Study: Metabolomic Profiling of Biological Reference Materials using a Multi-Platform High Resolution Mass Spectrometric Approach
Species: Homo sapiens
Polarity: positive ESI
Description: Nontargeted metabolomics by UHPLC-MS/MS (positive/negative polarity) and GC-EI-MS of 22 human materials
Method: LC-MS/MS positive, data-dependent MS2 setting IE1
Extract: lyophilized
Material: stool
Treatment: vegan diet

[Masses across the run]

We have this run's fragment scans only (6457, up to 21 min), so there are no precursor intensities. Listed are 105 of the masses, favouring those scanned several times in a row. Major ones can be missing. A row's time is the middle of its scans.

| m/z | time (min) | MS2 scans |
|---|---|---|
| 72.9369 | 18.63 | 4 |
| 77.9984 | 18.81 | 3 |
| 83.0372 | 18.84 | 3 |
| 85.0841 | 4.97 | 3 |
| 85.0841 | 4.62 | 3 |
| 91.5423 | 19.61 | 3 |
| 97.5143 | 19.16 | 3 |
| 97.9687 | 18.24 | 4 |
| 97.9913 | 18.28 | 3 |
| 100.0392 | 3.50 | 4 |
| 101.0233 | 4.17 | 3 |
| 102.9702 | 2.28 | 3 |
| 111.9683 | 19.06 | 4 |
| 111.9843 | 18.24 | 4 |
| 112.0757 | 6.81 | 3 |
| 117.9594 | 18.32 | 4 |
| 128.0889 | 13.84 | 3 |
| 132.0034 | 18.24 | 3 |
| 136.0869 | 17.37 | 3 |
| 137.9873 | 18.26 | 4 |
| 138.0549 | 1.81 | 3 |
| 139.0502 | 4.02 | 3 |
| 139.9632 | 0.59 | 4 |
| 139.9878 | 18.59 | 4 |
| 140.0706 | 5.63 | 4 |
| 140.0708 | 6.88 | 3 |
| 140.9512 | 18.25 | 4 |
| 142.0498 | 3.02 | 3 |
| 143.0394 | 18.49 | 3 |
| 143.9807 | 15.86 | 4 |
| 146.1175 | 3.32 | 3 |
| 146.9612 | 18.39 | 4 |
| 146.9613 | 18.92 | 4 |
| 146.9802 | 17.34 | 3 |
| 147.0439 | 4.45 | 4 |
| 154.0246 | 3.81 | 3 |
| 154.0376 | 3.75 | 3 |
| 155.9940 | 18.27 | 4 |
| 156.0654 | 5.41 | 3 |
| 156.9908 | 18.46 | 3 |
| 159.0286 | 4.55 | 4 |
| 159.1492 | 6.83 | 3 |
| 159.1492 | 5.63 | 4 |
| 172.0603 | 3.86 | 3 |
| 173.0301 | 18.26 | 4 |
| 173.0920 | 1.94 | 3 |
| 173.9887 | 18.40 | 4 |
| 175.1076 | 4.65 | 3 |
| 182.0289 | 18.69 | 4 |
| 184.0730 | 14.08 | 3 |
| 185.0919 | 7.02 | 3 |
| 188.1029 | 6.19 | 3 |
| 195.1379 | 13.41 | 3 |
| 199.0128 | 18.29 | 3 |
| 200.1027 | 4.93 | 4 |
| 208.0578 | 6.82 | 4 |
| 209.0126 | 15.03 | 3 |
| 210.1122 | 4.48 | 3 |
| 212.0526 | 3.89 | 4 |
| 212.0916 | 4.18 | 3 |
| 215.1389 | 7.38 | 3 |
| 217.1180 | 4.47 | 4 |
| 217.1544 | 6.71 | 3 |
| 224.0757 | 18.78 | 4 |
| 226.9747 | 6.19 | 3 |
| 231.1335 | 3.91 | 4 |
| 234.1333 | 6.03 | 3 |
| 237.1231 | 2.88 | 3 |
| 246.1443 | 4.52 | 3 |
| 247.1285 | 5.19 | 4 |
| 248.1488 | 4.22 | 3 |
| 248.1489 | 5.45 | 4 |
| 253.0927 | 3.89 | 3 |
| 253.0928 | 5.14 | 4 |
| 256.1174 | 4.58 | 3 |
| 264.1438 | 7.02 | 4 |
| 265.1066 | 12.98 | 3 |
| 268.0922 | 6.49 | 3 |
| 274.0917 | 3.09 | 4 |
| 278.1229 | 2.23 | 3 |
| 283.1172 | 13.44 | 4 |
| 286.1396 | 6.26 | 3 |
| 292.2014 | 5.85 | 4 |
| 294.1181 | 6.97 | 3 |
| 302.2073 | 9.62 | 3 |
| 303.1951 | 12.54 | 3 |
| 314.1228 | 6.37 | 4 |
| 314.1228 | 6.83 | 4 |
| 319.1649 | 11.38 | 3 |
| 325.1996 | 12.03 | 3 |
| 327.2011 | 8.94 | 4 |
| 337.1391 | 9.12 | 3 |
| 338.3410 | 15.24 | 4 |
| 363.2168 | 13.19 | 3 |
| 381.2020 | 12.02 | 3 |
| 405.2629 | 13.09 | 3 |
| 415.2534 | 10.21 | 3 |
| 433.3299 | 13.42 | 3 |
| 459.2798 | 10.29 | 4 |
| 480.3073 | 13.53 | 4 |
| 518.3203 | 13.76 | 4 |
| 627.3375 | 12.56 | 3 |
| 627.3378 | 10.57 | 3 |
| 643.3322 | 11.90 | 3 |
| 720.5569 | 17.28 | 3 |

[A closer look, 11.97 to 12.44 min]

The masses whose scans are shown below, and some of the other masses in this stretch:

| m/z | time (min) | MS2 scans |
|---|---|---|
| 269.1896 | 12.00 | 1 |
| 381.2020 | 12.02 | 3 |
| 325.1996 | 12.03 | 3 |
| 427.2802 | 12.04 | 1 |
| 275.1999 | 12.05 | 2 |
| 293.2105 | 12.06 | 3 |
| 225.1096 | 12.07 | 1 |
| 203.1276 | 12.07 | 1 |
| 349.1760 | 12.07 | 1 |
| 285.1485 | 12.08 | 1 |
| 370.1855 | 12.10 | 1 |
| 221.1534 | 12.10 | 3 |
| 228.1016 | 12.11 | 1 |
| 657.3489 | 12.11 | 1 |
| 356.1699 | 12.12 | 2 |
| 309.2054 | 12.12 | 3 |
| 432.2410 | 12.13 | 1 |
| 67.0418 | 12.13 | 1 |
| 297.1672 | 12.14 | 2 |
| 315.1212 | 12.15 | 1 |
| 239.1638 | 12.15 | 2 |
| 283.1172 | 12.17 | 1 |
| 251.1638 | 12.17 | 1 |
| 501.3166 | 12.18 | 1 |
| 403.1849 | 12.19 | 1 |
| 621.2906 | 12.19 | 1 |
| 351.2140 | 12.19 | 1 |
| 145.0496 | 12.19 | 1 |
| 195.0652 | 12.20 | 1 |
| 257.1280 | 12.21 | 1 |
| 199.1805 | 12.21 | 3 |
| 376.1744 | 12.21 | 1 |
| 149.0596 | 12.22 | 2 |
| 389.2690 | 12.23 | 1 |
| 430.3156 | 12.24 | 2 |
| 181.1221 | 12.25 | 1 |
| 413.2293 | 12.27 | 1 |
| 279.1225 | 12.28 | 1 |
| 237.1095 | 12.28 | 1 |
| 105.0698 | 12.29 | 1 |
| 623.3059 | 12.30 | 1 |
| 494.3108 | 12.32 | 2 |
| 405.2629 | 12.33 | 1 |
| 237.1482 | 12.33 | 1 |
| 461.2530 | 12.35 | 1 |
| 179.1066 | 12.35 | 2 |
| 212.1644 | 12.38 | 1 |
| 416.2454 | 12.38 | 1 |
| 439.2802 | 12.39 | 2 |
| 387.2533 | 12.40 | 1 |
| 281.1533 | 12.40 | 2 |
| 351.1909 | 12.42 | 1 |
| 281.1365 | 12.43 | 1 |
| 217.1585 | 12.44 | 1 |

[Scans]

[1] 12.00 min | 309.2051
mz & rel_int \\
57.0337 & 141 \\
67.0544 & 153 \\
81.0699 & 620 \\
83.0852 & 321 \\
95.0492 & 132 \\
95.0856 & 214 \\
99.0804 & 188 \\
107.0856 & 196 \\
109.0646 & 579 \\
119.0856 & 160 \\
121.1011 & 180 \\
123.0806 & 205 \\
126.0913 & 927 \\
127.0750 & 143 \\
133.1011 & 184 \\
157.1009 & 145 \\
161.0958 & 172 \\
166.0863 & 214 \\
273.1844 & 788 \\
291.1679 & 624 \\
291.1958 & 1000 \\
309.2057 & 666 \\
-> Tentative composition C18H29O4+. Confidence 0.89.
Peaks:
57.0337 C3H5O+
67.0544 C5H7+
81.0699 C6H9+
83.0852 C6H11+
95.0492 C6H7O+
95.0856 C7H11+
99.0804 C6H11O+
107.0856 C8H11+
109.0646 C7H9O+
119.0856 C9H11+
121.1011 C9H13+
123.0806 C8H11O+
127.0750 C7H11O2+
133.1011 C10H13+
157.1009 C12H13+
161.0958 C11H13O+
273.1844 C18H25O2+
291.1958 C18H27O3+
309.2057 precursor

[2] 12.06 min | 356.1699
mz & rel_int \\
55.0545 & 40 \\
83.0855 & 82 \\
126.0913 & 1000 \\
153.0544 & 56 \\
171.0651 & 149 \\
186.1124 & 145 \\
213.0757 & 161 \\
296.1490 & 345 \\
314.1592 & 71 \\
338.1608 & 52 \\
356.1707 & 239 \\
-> The ion is C17H26NO7+. Confidence 0.94.
Peaks:
55.0545 C4H7+
83.0855 C6H11+
126.0913 C7H12NO+
153.0544 C8H9O3+
171.0651 C8H11O4+
186.1124 C9H16NO3+
213.0757 C10H13O5+
296.1490 C15H22NO5+
314.1592 C15H24NO6+
338.1608 C17H24NO6+
356.1707 precursor

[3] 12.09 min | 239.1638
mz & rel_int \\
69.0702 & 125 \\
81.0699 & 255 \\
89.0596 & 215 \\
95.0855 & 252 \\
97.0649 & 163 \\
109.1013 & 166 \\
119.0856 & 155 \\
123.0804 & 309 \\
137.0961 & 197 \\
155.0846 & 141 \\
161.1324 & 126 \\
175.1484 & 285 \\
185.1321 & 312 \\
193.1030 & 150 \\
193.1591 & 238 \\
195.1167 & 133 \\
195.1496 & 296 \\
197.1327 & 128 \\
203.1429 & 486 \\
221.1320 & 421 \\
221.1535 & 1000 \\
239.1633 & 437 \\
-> Likely formula C14H22O3 ([M+H]+, ion C14H23O3+). Confidence 0.82.
Peaks:
69.0702 C5H9+
81.0699 C6H9+
95.0855 C7H11+
97.0649 C6H9O+
109.1013 C8H13+
119.0856 C9H11+
123.0804 C8H11O+
137.0961 C9H13O+
155.0846 C12H11+
161.1324 C12H17+
175.1484 C13H19+
185.1321 C14H17+
193.1591 C13H21O+
203.1429 C14H19O+
221.1535 C14H21O2+
239.1633 precursor

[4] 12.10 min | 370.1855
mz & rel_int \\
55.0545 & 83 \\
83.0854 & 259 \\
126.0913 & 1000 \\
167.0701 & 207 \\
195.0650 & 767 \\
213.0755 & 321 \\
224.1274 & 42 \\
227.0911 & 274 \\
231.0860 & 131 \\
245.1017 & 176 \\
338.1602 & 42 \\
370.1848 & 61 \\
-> Level 4: C18H28NO7+.
Peaks:
55.0545 C4H7+
83.0854 C6H11+
167.0701 C9H11O3+
195.0650 C10H11O4+
213.0755 C10H13O5+
224.1274 C12H18NO3+
227.0911 C11H15O5+
231.0860 C10H15O6+
245.1017 C11H17O6+
338.1602 C17H24NO6+
370.1848 precursor

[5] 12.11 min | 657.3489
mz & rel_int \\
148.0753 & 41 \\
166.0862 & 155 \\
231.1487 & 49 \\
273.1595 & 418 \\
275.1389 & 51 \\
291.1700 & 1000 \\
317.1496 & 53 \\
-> Candidate ion formulas, none certain: C34H49N4O9+ 0.11.

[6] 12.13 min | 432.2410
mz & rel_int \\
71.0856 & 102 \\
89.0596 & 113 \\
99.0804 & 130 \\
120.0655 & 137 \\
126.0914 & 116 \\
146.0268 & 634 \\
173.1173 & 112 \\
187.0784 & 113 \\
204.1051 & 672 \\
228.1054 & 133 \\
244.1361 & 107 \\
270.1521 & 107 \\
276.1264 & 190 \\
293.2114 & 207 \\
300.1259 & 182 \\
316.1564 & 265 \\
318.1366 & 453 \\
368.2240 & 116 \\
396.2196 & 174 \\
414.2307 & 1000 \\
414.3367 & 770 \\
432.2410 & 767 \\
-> Likely formula C21H37NO6S ([M+H]+, ion C21H38NO6S+). This scan alone may not settle the call. Confidence 0.80.
Peaks:
71.0856 C5H11+
99.0804 C6H11O+
120.0655 C4H10NO3+
126.0914 C7H12NO+
146.0268 C5H8NO2S+
173.1173 C9H17O3+
187.0784 C9H15O2S+
204.1051 C9H18NO2S+
228.1054 C11H18NO2S+
244.1361 C12H22NO2S+
270.1521 C14H24NO2S+
276.1264 C12H22NO4S+
293.2114 C18H29O3+
300.1259 C14H22NO4S+
318.1366 C14H24NO5S+
368.2240 C20H34NO3S+
396.2196 C21H34NO4S+
414.2307 C21H36NO5S+
432.2410 precursor

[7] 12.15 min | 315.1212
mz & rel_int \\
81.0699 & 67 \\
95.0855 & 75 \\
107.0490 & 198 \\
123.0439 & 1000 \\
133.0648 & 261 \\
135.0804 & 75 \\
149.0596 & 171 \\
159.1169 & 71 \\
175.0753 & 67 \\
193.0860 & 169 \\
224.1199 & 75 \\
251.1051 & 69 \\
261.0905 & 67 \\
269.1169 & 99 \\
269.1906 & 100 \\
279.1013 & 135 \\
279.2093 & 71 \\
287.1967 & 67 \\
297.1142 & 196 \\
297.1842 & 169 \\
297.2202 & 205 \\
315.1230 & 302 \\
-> Neutral losses: 2 H2O to 279.1013. By mass alone: 159.1169 C12H15+, 135.0804 C9H11O+, 123.0439 C7H7O2+, 107.0490 C7H7O+, 95.0855 C7H11+, 81.0699 C6H9+. Candidate ion formulas, none certain: C13H20ClN4O3+ 0.18.

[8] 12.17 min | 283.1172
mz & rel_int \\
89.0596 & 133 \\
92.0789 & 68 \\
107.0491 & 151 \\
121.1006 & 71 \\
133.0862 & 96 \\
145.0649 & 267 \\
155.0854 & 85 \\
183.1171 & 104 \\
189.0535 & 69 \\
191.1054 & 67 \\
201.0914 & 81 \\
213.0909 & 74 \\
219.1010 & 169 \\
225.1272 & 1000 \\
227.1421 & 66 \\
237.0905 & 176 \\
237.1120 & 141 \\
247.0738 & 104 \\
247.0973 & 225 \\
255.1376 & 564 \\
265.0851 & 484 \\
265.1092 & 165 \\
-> Tentative composition C14H19O6+.

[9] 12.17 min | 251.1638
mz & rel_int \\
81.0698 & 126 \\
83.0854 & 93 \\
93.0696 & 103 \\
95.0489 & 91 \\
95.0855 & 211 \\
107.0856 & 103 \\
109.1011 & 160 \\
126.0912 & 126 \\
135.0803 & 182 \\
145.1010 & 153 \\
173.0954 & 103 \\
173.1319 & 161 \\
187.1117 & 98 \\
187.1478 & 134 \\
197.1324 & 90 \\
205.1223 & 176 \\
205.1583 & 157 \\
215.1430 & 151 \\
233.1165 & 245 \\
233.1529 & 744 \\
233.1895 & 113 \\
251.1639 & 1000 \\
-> Likely formula C15H22O3 ([M+H]+, ion C15H23O3+). Confidence 0.84.
Peaks:
81.0698 C6H9+
83.0854 C6H11+
93.0696 C7H9+
95.0489 C6H7O+
95.0855 C7H11+
107.0856 C8H11+
109.1011 C8H13+
135.0803 C9H11O+
145.1010 C11H13+
173.0954 C12H13O+
173.1319 C13H17+
187.1117 C13H15O+
187.1478 C14H19+
197.1324 C15H17+
205.1223 C13H17O2+
205.1583 C14H21O+
215.1430 C15H19O+
233.1529 C15H21O2+
251.1639 precursor

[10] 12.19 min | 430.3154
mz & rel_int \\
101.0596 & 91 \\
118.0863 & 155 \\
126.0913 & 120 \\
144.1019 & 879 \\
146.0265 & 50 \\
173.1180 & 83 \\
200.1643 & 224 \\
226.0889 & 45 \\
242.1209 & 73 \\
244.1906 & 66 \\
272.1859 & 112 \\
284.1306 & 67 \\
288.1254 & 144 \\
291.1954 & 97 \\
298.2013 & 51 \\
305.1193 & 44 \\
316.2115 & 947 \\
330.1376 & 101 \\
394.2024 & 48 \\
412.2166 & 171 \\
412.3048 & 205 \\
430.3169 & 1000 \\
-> Level 4: C23H43NO6 | [M+H]+.
Peaks:
101.0596 C5H9O2+
118.0863 C5H12NO2+
126.0913 C7H12NO+
144.1019 C7H14NO2+
173.1180 C9H17O3+
200.1643 C11H22NO2+
244.1906 C13H26NO3+
272.1859 C14H26NO4+
298.2013 C16H28NO4+
316.2115 C16H30NO5+
412.3048 C23H42NO5+
430.3169 precursor

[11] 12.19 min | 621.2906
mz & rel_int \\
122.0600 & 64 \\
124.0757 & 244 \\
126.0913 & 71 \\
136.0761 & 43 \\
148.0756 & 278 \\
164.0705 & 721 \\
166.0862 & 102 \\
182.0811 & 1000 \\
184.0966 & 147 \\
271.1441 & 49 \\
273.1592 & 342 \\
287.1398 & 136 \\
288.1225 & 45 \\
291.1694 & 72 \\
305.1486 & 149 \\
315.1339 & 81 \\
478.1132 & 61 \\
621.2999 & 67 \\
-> By mass alone: 126.0913 C7H12NO+, 124.0757 C7H10NO+, 122.0600 C7H8NO+. Candidate ion formulas, none certain: C33H41N4O8+ 0.22.

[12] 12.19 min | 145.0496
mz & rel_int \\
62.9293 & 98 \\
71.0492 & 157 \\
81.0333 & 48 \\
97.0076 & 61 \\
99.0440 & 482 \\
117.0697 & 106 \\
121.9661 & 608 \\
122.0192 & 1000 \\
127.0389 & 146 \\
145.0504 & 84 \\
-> The ion is C6H9O4+. Much of the strong signal is not assigned to this ion.

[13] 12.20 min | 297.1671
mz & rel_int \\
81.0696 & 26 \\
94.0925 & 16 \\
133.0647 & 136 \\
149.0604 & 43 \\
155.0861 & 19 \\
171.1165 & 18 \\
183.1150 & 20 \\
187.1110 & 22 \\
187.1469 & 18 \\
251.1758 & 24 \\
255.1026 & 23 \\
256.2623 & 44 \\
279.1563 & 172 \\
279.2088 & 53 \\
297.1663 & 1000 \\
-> Tentative composition C14H26NaO5+. Confidence 0.79.
Peaks:
81.0696 C6H9+
133.0647 C9H9O+
149.0604 C9H9O2+
155.0861 C12H11+
171.1165 C13H15+
187.1110 C13H15O+
279.1563 C14H24NaO4+
297.1663 precursor

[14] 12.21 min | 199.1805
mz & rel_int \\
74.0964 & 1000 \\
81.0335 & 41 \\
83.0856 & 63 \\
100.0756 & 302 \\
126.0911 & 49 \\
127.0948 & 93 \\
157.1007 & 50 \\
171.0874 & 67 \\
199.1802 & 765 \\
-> Likely formula C11H22N2O ([M+H]+, ion C11H23N2O+). Confidence 0.92. Class: Organic carbonic acids and derivatives.
Structure candidates for C11H22N2O [M+H]+, most likely first:
3-cyclohexyl-1,1-diethylurea, CCN(CC)C(=O)NC1CCCCC1: 20%
not listed: 80%
Peaks:
74.0964 C4H12N+
81.0335 C5H5O+
83.0856 C6H11+
100.0756 C5H10NO+
126.0911 C7H12NO+
199.1802 precursor

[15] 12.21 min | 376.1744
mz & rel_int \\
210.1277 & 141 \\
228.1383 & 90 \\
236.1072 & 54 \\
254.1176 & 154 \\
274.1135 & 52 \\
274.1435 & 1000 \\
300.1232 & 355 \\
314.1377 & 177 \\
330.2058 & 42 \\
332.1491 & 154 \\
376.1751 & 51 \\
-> Tentative composition C20H26NO6+. Confidence 0.61.
Peaks:
210.1277 C15H16N+
228.1383 C15H18NO+
254.1176 C16H16NO2+
274.1435 C16H20NO3+
300.1232 C17H18NO4+
314.1377 C18H20NO4+
332.1491 C18H22NO5+
376.1751 precursor

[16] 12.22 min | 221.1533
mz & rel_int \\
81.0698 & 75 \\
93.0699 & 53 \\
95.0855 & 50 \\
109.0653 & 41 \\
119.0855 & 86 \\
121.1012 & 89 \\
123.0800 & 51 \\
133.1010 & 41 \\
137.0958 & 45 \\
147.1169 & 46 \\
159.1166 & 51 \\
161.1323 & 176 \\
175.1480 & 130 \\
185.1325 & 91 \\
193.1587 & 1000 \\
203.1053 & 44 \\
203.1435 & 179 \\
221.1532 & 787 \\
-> The ion is C14H21O2+. Confidence 1.00.
Peaks:
81.0698 C6H9+
93.0699 C7H9+
95.0855 C7H11+
109.0653 C7H9O+
119.0855 C9H11+
121.1012 C9H13+
123.0800 C8H11O+
133.1010 C10H13+
137.0958 C9H13O+
147.1169 C11H15+
159.1166 C12H15+
161.1323 C12H17+
175.1480 C13H19+
185.1325 C14H17+
193.1587 C13H21O+
203.1435 C14H19O+
221.1532 precursor

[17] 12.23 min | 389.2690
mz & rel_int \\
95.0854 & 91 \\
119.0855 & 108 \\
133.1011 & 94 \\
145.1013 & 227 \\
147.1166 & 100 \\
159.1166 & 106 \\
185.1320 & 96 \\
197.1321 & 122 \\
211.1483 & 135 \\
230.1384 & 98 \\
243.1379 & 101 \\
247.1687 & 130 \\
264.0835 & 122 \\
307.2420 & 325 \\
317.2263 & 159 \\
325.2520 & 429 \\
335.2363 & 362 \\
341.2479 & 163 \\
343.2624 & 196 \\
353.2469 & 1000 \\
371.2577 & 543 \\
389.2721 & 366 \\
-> Tentative composition C24H37O4+. This scan alone may not settle the call. Confidence 0.68.
Peaks:
95.0854 C7H11+
119.0855 C9H11+
133.1011 C10H13+
145.1013 C11H13+
147.1166 C11H15+
159.1166 C12H15+
185.1320 C14H17+
197.1321 C15H17+
211.1483 C16H19+
243.1379 C16H19O2+
247.1687 C16H23O2+
307.2420 C23H31+
317.2263 C24H29+
325.2520 C23H33O+
335.2363 C24H31O+
341.2479 C23H33O2+
343.2624 C23H35O2+
353.2469 C24H33O2+
371.2577 C24H35O3+
389.2721 precursor

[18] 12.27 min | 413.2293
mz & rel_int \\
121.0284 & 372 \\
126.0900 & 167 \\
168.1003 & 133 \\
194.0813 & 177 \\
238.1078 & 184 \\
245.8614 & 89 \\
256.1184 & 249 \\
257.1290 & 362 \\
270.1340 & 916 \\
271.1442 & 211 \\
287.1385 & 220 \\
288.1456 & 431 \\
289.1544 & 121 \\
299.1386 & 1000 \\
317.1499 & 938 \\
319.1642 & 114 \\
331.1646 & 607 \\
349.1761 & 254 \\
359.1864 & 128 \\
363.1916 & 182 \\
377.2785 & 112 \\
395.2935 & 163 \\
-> Not annotated.

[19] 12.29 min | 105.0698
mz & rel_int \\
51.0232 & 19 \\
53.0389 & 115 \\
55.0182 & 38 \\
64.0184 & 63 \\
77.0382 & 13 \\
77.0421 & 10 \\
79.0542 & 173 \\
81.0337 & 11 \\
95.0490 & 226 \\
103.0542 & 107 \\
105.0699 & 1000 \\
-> The ion is C8H9+.

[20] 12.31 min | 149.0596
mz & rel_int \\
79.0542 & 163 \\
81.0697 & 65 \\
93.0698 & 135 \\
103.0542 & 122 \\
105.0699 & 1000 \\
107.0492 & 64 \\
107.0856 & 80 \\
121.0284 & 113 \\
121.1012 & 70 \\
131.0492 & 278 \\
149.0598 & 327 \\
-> The ion is C9H9O2+. Confidence 1.00.
Peaks:
79.0542 C6H7+
93.0698 C7H9+
103.0542 C8H7+
105.0699 C8H9+
107.0492 C7H7O+
121.0284 C7H5O2+
131.0492 C9H7O+
149.0598 precursor

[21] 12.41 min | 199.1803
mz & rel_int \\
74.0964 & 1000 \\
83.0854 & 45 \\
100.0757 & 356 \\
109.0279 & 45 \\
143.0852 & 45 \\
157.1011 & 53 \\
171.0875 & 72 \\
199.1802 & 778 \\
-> Likely formula C11H22N2O ([M+H]+, ion C11H23N2O+). Confidence 0.92.
Structure candidates for C11H22N2O [M+H]+, most likely first:
3-cyclohexyl-1,1-diethylurea, CCN(CC)C(=O)NC1CCCCC1: 20%
not listed: 80%
Peaks:
74.0964 C4H12N+
83.0854 C6H11+
100.0757 C5H10NO+
199.1802 precursor

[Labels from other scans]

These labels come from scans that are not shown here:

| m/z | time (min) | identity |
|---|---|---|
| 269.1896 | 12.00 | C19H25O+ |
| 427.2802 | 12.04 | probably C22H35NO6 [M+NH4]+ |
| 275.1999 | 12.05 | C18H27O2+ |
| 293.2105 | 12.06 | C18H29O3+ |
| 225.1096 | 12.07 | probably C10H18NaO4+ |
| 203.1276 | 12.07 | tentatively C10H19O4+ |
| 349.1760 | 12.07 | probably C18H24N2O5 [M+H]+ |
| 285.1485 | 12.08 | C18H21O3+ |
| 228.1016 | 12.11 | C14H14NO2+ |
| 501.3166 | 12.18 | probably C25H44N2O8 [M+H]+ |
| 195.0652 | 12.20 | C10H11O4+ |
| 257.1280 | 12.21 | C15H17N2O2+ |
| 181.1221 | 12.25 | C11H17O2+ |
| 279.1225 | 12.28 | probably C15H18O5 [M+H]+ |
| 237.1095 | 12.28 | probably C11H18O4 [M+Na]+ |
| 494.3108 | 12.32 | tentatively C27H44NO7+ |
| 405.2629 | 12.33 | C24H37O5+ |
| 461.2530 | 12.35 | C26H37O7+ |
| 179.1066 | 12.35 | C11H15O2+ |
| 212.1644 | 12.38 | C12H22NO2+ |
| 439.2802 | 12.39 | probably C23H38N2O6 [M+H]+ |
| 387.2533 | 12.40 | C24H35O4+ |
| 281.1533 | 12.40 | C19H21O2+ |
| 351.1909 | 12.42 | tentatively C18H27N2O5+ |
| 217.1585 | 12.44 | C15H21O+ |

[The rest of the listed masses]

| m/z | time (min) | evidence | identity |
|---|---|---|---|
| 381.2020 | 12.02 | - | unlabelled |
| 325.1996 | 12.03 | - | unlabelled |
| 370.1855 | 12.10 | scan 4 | C18H28NO7+ |
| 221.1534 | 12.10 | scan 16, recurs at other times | C14H21O2+ (perhaps background, or a peak's tail) |
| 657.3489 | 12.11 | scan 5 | unlabelled |
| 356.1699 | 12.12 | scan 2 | C17H26NO7+ |
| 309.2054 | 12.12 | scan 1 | tentatively C18H29O4+ |
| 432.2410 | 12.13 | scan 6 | probably C21H37NO6S [M+H]+ |
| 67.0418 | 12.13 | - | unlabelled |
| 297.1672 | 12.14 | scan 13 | tentatively C14H26NaO5+ |
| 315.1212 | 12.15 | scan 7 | unlabelled |
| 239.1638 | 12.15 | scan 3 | probably C14H22O3 [M+H]+ |
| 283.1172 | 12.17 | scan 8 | tentatively C14H19O6+ |
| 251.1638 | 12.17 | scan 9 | probably C15H22O3 [M+H]+ |
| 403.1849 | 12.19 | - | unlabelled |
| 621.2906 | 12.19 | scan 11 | unlabelled |
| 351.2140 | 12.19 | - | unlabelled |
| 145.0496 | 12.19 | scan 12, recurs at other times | probably C6H9O4+ (the spectrum may be mixed) (perhaps background, or a peak's tail) |
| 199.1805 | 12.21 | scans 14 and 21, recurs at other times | probably C11H22N2O [M+H]+ (perhaps background, or a peak's tail) |
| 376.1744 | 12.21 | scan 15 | tentatively C20H26NO6+ |
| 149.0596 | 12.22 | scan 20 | C9H9O2+ |
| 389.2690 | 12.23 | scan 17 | tentatively C24H37O4+ |
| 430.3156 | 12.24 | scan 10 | probably C23H43NO6 [M+H]+ |
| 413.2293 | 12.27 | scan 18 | unlabelled |
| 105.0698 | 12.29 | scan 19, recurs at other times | probably C8H9+ (perhaps background, or a peak's tail) |
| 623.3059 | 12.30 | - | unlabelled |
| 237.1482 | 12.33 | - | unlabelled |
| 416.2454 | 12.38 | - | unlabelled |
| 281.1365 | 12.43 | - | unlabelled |